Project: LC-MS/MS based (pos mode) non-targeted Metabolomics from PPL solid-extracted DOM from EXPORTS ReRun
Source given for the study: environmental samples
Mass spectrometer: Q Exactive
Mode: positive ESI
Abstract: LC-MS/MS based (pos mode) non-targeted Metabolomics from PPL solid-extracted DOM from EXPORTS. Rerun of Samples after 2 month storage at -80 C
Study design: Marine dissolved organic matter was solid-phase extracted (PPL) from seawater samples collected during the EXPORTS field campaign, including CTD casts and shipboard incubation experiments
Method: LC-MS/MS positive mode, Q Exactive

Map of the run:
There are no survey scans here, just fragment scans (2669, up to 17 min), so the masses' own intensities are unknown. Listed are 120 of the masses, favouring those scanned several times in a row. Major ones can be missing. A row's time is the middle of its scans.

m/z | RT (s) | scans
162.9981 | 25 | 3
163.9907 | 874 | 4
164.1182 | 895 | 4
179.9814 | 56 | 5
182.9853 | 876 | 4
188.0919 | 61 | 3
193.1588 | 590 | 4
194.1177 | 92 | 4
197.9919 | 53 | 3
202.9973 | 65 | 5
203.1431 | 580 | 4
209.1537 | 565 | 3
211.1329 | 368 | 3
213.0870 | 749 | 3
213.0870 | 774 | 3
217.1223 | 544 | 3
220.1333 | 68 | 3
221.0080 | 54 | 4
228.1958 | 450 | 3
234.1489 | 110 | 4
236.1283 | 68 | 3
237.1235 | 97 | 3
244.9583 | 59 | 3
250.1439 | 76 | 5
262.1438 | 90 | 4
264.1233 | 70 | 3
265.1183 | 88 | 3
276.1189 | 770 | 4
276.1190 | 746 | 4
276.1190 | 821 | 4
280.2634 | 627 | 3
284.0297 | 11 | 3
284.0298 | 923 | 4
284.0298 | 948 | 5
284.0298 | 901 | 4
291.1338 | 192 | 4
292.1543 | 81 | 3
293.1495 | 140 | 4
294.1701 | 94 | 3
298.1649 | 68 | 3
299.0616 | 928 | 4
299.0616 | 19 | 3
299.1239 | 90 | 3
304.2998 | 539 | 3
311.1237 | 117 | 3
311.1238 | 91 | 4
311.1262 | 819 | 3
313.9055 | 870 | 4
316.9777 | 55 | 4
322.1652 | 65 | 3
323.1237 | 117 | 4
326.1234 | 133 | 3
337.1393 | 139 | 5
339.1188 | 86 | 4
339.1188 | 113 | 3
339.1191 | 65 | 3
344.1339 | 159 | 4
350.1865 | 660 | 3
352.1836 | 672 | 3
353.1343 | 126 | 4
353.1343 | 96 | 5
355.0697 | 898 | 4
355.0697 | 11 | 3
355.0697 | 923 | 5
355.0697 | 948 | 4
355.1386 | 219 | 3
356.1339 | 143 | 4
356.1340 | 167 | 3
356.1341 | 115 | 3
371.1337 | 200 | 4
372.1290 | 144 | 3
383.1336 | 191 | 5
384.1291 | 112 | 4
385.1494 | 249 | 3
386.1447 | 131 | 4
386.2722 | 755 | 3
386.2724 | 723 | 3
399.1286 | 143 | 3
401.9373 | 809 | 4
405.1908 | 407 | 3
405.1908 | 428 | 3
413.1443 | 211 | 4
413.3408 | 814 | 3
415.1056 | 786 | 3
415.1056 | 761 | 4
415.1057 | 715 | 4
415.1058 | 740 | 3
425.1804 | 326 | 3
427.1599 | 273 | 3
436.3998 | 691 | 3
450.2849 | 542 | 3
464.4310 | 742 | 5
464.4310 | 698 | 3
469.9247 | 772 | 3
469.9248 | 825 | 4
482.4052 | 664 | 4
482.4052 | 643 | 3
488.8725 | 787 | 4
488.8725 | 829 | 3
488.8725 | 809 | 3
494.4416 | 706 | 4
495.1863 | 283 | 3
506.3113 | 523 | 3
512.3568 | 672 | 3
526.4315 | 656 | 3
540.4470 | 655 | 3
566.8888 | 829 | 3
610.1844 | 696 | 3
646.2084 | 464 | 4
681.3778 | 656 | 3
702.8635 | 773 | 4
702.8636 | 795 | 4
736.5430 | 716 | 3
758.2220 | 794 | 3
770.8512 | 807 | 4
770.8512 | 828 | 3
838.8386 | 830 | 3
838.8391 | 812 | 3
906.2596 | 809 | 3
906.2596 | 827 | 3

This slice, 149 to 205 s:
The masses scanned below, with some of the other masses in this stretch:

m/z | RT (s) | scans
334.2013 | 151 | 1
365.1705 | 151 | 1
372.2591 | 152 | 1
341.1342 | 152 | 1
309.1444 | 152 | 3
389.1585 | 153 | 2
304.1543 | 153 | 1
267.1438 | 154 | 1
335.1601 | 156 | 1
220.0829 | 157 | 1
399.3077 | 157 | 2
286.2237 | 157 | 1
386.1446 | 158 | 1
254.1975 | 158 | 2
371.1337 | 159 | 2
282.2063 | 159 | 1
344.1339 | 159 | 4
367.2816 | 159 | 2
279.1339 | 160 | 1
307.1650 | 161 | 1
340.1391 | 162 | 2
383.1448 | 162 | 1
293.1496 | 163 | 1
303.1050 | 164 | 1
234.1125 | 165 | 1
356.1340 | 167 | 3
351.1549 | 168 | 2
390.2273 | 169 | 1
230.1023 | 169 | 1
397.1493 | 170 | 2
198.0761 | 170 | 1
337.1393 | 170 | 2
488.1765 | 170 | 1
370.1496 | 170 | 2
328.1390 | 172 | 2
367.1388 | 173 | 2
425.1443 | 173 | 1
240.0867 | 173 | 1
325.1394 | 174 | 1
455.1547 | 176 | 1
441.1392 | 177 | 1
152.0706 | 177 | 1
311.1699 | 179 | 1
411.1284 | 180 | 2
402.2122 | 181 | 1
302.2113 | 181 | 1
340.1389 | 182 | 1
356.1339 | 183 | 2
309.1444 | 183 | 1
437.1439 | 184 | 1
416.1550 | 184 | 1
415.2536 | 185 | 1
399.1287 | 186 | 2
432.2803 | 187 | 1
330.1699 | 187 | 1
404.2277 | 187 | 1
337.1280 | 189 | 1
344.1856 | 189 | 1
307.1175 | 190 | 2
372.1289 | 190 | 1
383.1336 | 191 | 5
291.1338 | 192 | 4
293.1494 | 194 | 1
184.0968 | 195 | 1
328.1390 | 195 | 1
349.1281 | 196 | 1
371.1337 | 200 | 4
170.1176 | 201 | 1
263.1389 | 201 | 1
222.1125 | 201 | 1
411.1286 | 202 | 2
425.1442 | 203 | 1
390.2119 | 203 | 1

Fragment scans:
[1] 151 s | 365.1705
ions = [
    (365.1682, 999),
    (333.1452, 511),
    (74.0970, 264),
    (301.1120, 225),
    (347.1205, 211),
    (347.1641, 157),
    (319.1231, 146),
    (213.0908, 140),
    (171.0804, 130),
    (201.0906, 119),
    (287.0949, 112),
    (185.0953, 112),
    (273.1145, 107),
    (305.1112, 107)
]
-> Losses from the precursor: CH4O to 333.1452. Fragments with one fitting formula: 171.0804 C12H11O+, 74.0970 C4H12N+.

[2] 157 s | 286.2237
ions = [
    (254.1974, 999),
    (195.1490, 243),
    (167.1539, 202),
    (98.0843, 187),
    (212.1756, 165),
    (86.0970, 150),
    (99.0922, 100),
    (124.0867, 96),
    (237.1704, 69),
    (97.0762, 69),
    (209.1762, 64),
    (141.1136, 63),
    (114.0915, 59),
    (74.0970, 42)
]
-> Losses from the precursor: CH4O to 254.1974. Fragments with one fitting formula: 141.1136 C6H13N4+, 99.0922 C5H11N2+, 97.0762 C5H9N2+, 86.0970 C5H12N+. Often a marker: 86.0970 (leucine or isoleucine immonium); isomers are possible.

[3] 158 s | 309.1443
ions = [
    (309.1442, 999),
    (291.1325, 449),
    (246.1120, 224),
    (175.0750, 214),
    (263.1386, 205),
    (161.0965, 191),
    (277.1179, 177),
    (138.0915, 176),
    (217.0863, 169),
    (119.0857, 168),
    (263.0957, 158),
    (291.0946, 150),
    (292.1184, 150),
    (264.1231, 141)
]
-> Ion formula probably C15H21N2O5+. Confidence 0.58.
Peak formulas, by exact mass:
119.0857: C9H11+
138.0915: C8H12NO+
161.0965: C11H13O+
175.0750: C11H11O2+
217.0863: C13H13O3+ (C2H8N2O2 lost)
264.1231: C14H18NO4+ (CH3NO lost)
292.1184: C15H18NO5+ (NH3 lost)
309.1442: C15H21N2O5+ (precursor)

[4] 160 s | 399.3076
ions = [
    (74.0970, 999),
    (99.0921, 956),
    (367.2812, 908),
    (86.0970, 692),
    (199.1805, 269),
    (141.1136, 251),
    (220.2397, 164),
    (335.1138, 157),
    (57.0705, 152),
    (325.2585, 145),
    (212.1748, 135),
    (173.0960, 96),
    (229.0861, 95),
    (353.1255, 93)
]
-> Losses from the precursor: CH4O to 367.2812. Fragments with one fitting formula: 173.0960 C12H13O+, 141.1136 C6H13N4+, 99.0921 C5H11N2+, 86.0970 C5H12N+, 74.0970 C4H12N+. Often a marker: 86.0970 (leucine or isoleucine immonium); isomers are possible.

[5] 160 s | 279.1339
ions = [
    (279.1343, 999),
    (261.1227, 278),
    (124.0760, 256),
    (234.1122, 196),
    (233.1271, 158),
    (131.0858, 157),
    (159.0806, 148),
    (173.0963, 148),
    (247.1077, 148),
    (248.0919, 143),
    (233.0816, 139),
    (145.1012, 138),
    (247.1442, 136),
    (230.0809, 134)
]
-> Ion formula probably C14H19N2O4+. Confidence 0.80.
Peak formulas, by exact mass:
124.0760: C7H10NO+
131.0858: C10H11+
145.1012: C11H13+
159.0806: C11H11O+
173.0963: C12H13O+
230.0809: C13H12NO3+
233.0816: C13H13O4+ (CH6N2 lost)
234.1122: C13H16NO3+ (CH3NO lost)
247.1077: C13H15N2O3+ (CH4O lost)
248.0919: C13H14NO4+ (CH5N lost)
279.1343: C14H19N2O4+ (precursor)

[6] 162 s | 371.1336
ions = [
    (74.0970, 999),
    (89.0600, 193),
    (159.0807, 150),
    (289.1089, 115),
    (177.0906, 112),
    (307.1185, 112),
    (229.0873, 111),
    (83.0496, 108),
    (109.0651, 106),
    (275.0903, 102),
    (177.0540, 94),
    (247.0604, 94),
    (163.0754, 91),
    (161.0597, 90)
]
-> C17H23O9+; most likely C17H22O9 as [M+H]+. No structure assigned.

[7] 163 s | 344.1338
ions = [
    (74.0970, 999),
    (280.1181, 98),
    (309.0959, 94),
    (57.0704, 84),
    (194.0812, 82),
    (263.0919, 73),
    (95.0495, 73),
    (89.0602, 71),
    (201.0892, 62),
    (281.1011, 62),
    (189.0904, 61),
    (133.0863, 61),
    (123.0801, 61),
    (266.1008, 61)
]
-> Ion formula probably C15H22NO8+. Confidence 0.69.
Peak formulas, by exact mass:
57.0704: C4H9+
74.0970: C4H12N+
89.0602: C4H9O2+
95.0495: C6H7O+
123.0801: C8H11O+
133.0863: C6H13O3+
194.0812: C10H12NO3+
263.0919: C14H15O5+
280.1181: C14H18NO5+ (CH2O2 + H2O lost)

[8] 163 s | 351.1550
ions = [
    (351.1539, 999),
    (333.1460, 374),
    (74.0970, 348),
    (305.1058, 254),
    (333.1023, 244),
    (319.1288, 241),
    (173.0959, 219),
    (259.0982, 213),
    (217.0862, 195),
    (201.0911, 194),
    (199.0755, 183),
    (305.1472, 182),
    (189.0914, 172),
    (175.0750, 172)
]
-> Ion formula probably C17H23N2O6+. This scan alone may not settle the call. Confidence 0.82.
Peak formulas, by exact mass:
74.0970: C4H12N+
173.0959: C12H13O+
175.0750: C11H11O2+
189.0914: C12H13O2+
199.0755: C13H11O2+
201.0911: C13H13O2+
217.0862: C13H13O3+
319.1288: C16H19N2O5+ (CH4O lost)
333.1460: C17H21N2O5+ (H2O lost)
351.1539: C17H23N2O6+ (precursor)

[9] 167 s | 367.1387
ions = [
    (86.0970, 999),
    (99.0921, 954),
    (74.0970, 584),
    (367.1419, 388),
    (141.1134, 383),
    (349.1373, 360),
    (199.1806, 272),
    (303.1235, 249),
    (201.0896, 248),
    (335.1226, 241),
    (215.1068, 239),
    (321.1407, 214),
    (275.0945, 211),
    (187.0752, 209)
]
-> Losses from the precursor: CH2O2 + H2O to 303.1235, C6H12O6 to 187.0752. Fragments with one fitting formula: 141.1134 C6H13N4+, 99.0921 C5H11N2+, 86.0970 C5H12N+, 74.0970 C4H12N+. Often a marker: 86.0970 (leucine or isoleucine immonium); isomers are possible.

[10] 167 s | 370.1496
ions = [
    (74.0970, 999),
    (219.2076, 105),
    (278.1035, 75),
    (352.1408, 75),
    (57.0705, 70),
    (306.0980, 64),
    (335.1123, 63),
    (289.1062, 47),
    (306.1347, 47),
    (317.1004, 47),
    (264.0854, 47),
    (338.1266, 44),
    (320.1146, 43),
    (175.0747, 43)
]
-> Ion formula probably C17H24NO8+. Confidence 0.81.
Peak formulas, by exact mass:
57.0705: C4H9+
74.0970: C4H12N+
278.1035: C14H16NO5+ (C3H8O3 lost)
306.0980: C15H16NO6+
306.1347: C16H20NO5+ (CH2O2 + H2O lost)
320.1146: C16H18NO6+
352.1408: C17H22NO7+ (H2O lost)

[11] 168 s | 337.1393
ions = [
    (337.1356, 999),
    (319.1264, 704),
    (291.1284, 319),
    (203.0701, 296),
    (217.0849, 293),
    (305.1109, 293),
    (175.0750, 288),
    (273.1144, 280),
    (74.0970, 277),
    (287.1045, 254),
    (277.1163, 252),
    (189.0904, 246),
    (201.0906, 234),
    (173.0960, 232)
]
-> Fragments with one fitting formula: 173.0960 C12H13O+, 74.0970 C4H12N+.

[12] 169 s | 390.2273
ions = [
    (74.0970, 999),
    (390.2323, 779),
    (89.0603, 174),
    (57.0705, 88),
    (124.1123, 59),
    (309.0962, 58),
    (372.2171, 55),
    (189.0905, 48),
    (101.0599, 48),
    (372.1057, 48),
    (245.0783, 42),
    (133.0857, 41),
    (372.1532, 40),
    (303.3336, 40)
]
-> Formula candidates: C22H32NO5+, score 0.91. If right, neutral C22H31NO5, [M+H]+. Assuming C22H32NO5+: assigned ions: 372.2171 C22H30NO4+, 189.0905 C12H13O2+, 124.1123 C8H14N+, 101.0599 C5H9O2+, 74.0970 C4H12N+, 57.0705 C4H9+.

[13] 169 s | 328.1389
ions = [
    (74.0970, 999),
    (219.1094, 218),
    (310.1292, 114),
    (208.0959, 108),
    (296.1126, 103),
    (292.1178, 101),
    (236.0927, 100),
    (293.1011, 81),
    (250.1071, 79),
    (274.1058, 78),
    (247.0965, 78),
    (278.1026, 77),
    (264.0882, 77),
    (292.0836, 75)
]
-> Ion formula probably C15H22NO7+. Confidence 0.83.
Peak formulas, by exact mass:
74.0970: C4H12N+
236.0927: C12H14NO4+ (C3H8O3 lost)
247.0965: C14H15O4+
250.1071: C13H16NO4+ (C2H6O3 lost)
264.0882: C13H14NO5+
278.1026: C14H16NO5+
292.1178: C15H18NO5+ (2 H2O lost)
296.1126: C14H18NO6+ (CH4O lost)
310.1292: C15H20NO6+ (H2O lost)

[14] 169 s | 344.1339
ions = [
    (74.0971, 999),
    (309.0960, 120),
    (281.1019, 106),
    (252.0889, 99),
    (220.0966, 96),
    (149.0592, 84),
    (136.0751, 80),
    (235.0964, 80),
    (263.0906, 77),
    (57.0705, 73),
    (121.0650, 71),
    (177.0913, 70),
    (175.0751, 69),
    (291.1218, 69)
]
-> Ion formula probably C15H22NO8+. Confidence 0.89.
Peak formulas, by exact mass:
57.0705: C4H9+
74.0971: C4H12N+
121.0650: C8H9O+
136.0751: C8H10NO+
149.0592: C9H9O2+
175.0751: C11H11O2+
177.0913: C11H13O2+
220.0966: C12H14NO3+
235.0964: C13H15O4+
281.1019: C14H17O6+ (CH5NO2 lost)

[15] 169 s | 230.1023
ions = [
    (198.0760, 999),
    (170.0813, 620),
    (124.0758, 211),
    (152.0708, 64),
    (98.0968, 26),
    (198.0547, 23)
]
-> C10H16NO5+; most likely C10H15NO5 as [M+H]+. No structure assigned. Confidence 0.95.
Peak formulas, by exact mass:
124.0758: C7H10NO+
152.0708: C8H10NO2+ (C2H6O3 lost)
170.0813: C8H12NO3+ (C2H4O2 lost)
198.0760: C9H12NO4+ (CH4O lost)

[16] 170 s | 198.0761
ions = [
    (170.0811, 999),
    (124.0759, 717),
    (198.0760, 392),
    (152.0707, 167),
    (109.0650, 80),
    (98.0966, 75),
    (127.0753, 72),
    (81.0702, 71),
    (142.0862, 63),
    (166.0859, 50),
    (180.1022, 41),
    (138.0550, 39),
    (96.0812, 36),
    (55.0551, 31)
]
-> Ion formula C9H12NO4+; adduct and structure open. Confidence 1.00.
Peak formulas, by exact mass:
81.0702: C6H9+
98.0966: C6H12N+ (C3O4 lost)
109.0650: C7H9O+ (C2H3NO3 lost)
124.0759: C7H10NO+ (C2H2O3 lost)
127.0753: C7H11O2+ (C2HNO2 lost)
142.0862: C7H12NO2+ (C2O2 lost)
152.0707: C8H10NO2+ (CH2O2 lost)
170.0811: C8H12NO3+ (CO lost)
198.0760: C9H12NO4+ (precursor)

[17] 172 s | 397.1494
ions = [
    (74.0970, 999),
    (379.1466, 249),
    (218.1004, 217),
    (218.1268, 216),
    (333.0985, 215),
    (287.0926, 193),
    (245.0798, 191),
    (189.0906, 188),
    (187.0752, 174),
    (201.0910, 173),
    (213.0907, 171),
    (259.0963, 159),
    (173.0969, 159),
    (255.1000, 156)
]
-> C19H25O9+; most likely C19H24O9 as [M+H]+. No structure assigned. Confidence 0.94.
Peak formulas, by exact mass:
173.0969: C12H13O+
187.0752: C12H11O2+
189.0906: C12H13O2+
201.0910: C13H13O2+
213.0907: C14H13O2+
259.0963: C15H15O4+
287.0926: C16H15O5+
333.0985: C17H17O7+

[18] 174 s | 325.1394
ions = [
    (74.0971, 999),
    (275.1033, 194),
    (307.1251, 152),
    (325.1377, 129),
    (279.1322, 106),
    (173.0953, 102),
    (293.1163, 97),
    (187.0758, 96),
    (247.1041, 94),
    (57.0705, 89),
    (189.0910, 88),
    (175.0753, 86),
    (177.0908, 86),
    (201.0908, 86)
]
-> Ion formula probably C15H21N2O6+. This scan alone may not settle the call. Confidence 0.71.
Peak formulas, by exact mass:
57.0705: C4H9+
74.0971: C4H12N+
175.0753: C11H11O2+
177.0908: C11H13O2+
187.0758: C12H11O2+
189.0910: C12H13O2+
201.0908: C13H13O2+
275.1033: C14H15N2O4+
325.1377: C15H21N2O6+ (precursor)

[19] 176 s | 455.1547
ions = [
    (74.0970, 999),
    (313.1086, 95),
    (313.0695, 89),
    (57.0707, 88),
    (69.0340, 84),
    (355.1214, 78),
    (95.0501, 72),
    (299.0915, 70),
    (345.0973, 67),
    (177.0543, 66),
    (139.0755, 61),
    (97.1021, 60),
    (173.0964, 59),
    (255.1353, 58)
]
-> Fragments with one fitting formula: 74.0970 C4H12N+, 69.0340 C4H5O+.

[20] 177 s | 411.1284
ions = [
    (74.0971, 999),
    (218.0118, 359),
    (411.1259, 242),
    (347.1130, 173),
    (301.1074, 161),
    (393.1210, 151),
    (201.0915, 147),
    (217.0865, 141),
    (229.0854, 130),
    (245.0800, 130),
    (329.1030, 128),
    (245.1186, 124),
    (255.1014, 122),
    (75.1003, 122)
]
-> Ion formula probably C19H23O10+. Confidence 0.60.
Peak formulas, by exact mass:
201.0915: C13H13O2+
217.0865: C13H13O3+
245.1186: C15H17O3+
255.1014: C16H15O3+
301.1074: C17H17O5+
329.1030: C18H17O6+
347.1130: C18H19O7+ (CH2O2 + H2O lost)
411.1259: C19H23O10+ (precursor)

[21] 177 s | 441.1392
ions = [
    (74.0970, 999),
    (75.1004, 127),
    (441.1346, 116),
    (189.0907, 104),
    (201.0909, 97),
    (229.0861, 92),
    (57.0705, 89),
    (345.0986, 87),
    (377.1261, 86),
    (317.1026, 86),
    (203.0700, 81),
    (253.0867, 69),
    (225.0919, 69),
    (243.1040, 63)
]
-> Fragments with one fitting formula: 74.0970 C4H12N+.

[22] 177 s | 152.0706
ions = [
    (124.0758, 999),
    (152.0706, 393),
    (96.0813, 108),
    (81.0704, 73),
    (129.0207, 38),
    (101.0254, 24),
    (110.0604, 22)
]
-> Ion formula C8H10NO2+; adduct and structure open. Confidence 1.00.
Peak formulas, by exact mass:
81.0704: C6H9+ (C2HNO2 lost)
96.0813: C6H10N+ (C2O2 lost)
124.0758: C7H10NO+ (CO lost)
152.0706: C8H10NO2+ (precursor)

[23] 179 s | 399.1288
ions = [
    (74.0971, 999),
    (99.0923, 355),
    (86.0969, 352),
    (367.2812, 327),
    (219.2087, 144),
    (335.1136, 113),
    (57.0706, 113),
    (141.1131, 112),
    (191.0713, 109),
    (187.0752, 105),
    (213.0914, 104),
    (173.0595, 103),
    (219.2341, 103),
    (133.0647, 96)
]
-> Losses from the precursor: CH2O2 + H2O to 335.1136. Fragments with one fitting formula: 133.0647 C9H9O+, 99.0923 C5H11N2+, 86.0969 C5H12N+, 74.0971 C4H12N+. Often a marker: 86.0969 (leucine or isoleucine immonium); isomers are possible.

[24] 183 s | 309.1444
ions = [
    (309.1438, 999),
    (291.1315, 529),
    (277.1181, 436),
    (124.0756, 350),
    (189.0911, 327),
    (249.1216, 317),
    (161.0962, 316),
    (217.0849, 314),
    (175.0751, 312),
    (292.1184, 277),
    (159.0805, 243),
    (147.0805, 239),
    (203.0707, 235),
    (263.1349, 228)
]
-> Ion formula probably C15H21N2O5+. Confidence 0.70.
Peak formulas, by exact mass:
124.0756: C7H10NO+
147.0805: C10H11O+
159.0805: C11H11O+
161.0962: C11H13O+
175.0751: C11H11O2+
189.0911: C12H13O2+
203.0707: C12H11O3+
277.1181: C14H17N2O4+ (CH4O lost)
292.1184: C15H18NO5+ (NH3 lost)
309.1438: C15H21N2O5+ (precursor)

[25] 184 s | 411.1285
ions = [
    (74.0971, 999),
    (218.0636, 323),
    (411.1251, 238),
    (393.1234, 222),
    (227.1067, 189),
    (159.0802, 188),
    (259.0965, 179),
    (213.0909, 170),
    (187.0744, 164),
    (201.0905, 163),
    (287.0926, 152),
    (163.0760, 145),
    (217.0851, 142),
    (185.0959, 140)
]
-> Ion formula probably C19H23O10+. This scan alone may not settle the call. Confidence 0.82.
Peak formulas, by exact mass:
159.0802: C11H11O+
163.0760: C10H11O2+
185.0959: C13H13O+
201.0905: C13H13O2+
213.0909: C14H13O2+
227.1067: C15H15O2+
259.0965: C15H15O4+
287.0926: C16H15O5+
411.1251: C19H23O10+ (precursor)

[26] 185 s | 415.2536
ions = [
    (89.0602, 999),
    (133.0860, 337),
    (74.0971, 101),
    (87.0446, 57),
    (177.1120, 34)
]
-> Nonaethylene glycol, OCCOCCOCCOCCOCCOCCOCCOCCOCCO; C18H38O10, [M+H]+. No standard was run. Confidence 0.91. Likely class: Organooxygen compounds.
Peak formulas, by exact mass:
87.0446: C4H7O2+
89.0602: C4H9O2+ (piece *CCOCCO)
133.0860: C6H13O3+ (piece *CCOCCOCCO)
Ranked candidates for C18H38O10 [M+H]+:
Nonaethylene glycol, OCCOCCOCCOCCOCCOCCOCCOCCOCCO (0.91)
other (0.09)

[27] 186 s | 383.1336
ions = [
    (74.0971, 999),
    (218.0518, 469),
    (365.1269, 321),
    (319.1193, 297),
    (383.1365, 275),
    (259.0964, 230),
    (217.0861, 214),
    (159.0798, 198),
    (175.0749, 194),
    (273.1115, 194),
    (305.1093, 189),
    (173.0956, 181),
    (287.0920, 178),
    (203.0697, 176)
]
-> C18H23O9+; most likely C18H22O9 as [M+H]+. No structure assigned. Confidence 0.91.
Peak formulas, by exact mass:
159.0798: C11H11O+
173.0956: C12H13O+
175.0749: C11H11O2+
217.0861: C13H13O3+
259.0964: C15H15O4+
287.0920: C16H15O5+
319.1193: C17H19O6+ (CH2O2 + H2O lost)
383.1365: C18H23O9+ (precursor)

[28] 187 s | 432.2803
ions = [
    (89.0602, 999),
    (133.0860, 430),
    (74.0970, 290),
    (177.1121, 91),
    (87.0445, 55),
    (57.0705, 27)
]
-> Comes out with scan 26, and the two masses fit one molecule, C18H38O10, as [M+H]+ there and [M+NH4]+ here. The ion is then C18H42NO10+.
Peak formulas, by exact mass:
87.0445: C4H7O2+
89.0602: C4H9O2+
133.0860: C6H13O3+
177.1121: C8H17O4+

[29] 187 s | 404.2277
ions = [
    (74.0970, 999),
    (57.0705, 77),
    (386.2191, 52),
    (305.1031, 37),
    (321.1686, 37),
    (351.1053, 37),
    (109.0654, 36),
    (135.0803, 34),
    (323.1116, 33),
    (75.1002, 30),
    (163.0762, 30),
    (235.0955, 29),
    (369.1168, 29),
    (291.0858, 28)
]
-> Formula candidates: C19H34NO8+, score 0.90. Assuming C19H34NO8+: fragments: 386.2191 C19H32NO7+, 74.0970 C4H12N+, 57.0705 C4H9+.

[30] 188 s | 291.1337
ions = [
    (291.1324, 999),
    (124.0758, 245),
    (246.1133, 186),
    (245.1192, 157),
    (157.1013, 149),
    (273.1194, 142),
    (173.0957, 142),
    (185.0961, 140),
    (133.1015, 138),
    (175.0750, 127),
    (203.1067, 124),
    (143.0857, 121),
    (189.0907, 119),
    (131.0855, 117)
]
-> Losses from the precursor: CH3NO to 246.1133. Fragments with one fitting formula: 157.1013 C12H13+, 143.0857 C11H11+, 133.1015 C10H13+, 131.0855 C10H11+, 124.0758 C7H10NO+.

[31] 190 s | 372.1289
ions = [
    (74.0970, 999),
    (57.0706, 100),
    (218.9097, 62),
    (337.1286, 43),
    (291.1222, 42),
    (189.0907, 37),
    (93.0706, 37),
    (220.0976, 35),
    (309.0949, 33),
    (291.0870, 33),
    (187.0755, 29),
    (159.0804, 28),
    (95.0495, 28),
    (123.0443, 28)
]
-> Ion formula probably C16H22NO9+. Confidence 0.60.
Peak formulas, by exact mass:
57.0706: C4H9+
74.0970: C4H12N+

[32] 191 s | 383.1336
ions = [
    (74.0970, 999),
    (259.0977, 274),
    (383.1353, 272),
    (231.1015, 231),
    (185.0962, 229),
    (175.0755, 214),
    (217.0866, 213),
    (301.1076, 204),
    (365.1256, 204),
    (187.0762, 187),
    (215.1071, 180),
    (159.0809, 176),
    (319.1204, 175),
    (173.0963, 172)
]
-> C18H23O9+; most likely C18H22O9 as [M+H]+. No structure assigned. Confidence 0.93.
Peak formulas, by exact mass:
159.0809: C11H11O+
173.0963: C12H13O+
175.0755: C11H11O2+
185.0962: C13H13O+
187.0762: C12H11O2+
215.1071: C14H15O2+
217.0866: C13H13O3+
231.1015: C14H15O3+
259.0977: C15H15O4+
301.1076: C17H17O5+
383.1353: C18H23O9+ (precursor)

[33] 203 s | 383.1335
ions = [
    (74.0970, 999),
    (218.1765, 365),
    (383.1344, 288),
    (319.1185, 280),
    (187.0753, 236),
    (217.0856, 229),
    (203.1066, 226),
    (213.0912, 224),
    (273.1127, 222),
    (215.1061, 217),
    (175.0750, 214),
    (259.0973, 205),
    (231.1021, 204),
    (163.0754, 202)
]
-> C18H23O9+; most likely C18H22O9 as [M+H]+. No structure assigned. Confidence 0.92.
Peak formulas, by exact mass:
163.0754: C10H11O2+
175.0750: C11H11O2+
187.0753: C12H11O2+
203.1066: C13H15O2+
213.0912: C14H13O2+
217.0856: C13H13O3+
231.1021: C14H15O3+
259.0973: C15H15O4+
273.1127: C16H17O4+
319.1185: C17H19O6+ (CH2O2 + H2O lost)
383.1344: C18H23O9+ (precursor)

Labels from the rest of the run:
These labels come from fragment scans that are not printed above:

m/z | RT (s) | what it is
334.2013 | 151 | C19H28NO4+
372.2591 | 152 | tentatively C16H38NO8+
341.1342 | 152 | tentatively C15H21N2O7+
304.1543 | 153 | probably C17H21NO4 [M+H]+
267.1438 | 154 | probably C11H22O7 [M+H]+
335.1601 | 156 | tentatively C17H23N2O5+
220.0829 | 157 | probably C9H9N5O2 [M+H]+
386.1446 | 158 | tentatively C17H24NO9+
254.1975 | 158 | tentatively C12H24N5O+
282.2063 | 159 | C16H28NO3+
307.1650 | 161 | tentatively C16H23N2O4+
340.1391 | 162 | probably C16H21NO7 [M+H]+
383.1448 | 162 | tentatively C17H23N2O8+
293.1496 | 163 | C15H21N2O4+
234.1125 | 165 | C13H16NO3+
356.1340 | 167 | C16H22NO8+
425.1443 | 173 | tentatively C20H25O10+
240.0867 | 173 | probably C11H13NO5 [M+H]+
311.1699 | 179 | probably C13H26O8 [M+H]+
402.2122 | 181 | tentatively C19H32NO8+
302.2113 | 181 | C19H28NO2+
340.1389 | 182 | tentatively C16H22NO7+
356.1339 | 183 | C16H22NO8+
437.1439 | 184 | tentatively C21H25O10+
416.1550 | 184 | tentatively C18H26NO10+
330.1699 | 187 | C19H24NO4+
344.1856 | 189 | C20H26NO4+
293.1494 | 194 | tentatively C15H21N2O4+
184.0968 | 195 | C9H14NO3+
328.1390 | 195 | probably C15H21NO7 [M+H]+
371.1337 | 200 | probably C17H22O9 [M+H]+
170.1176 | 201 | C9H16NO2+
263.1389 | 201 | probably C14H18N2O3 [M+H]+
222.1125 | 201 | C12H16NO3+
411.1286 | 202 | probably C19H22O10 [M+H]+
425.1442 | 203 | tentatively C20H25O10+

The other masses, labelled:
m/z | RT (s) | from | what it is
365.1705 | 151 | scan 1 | unlabelled
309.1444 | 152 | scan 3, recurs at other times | tentatively C15H21N2O5+ (perhaps background, or a peak's tail)
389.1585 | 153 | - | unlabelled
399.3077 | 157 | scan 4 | unlabelled
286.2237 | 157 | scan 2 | unlabelled
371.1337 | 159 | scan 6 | probably C17H22O9 [M+H]+
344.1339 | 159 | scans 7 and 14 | tentatively C15H22NO8+
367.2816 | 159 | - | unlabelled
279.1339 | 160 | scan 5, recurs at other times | tentatively C14H19N2O4+ (perhaps background, or a peak's tail)
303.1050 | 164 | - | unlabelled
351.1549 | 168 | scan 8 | tentatively C17H23N2O6+
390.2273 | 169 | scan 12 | unlabelled
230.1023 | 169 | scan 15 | probably C10H15NO5 [M+H]+
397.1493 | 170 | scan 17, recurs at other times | probably C19H24O9 [M+H]+ (perhaps background, or a peak's tail)
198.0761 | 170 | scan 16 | C9H12NO4+
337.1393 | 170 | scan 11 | unlabelled
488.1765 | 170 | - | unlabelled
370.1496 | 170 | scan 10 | tentatively C17H24NO8+
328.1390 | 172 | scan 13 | tentatively C15H22NO7+
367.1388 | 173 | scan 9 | unlabelled
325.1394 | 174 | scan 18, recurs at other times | tentatively C15H21N2O6+ (perhaps background, or a peak's tail)
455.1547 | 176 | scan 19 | unlabelled
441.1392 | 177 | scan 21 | unlabelled
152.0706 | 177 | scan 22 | C8H10NO2+
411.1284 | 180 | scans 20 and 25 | tentatively C19H23O10+
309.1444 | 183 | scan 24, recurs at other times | tentatively C15H21N2O5+ (perhaps background, or a peak's tail)
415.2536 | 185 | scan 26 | Nonaethylene glycol, C18H38O10 [M+H]+, usually a lab contaminant
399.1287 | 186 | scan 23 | unlabelled
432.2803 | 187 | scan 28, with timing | probably [M+NH4]+ of the molecule that gives 415.2536 (Nonaethylene glycol), usually a lab contaminant
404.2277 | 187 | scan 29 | unlabelled
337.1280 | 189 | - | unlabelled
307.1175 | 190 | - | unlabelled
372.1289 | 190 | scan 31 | tentatively C16H22NO9+
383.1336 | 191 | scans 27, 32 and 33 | probably C18H22O9 [M+H]+
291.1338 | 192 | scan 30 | unlabelled
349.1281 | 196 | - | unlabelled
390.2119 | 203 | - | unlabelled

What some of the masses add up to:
- At 185 s, 2 masses probably come from one molecule, Nonaethylene glycol (C18H38O10), usually a lab contaminant: 415.2536 [M+H]+ and 432.2803 [M+NH4]+.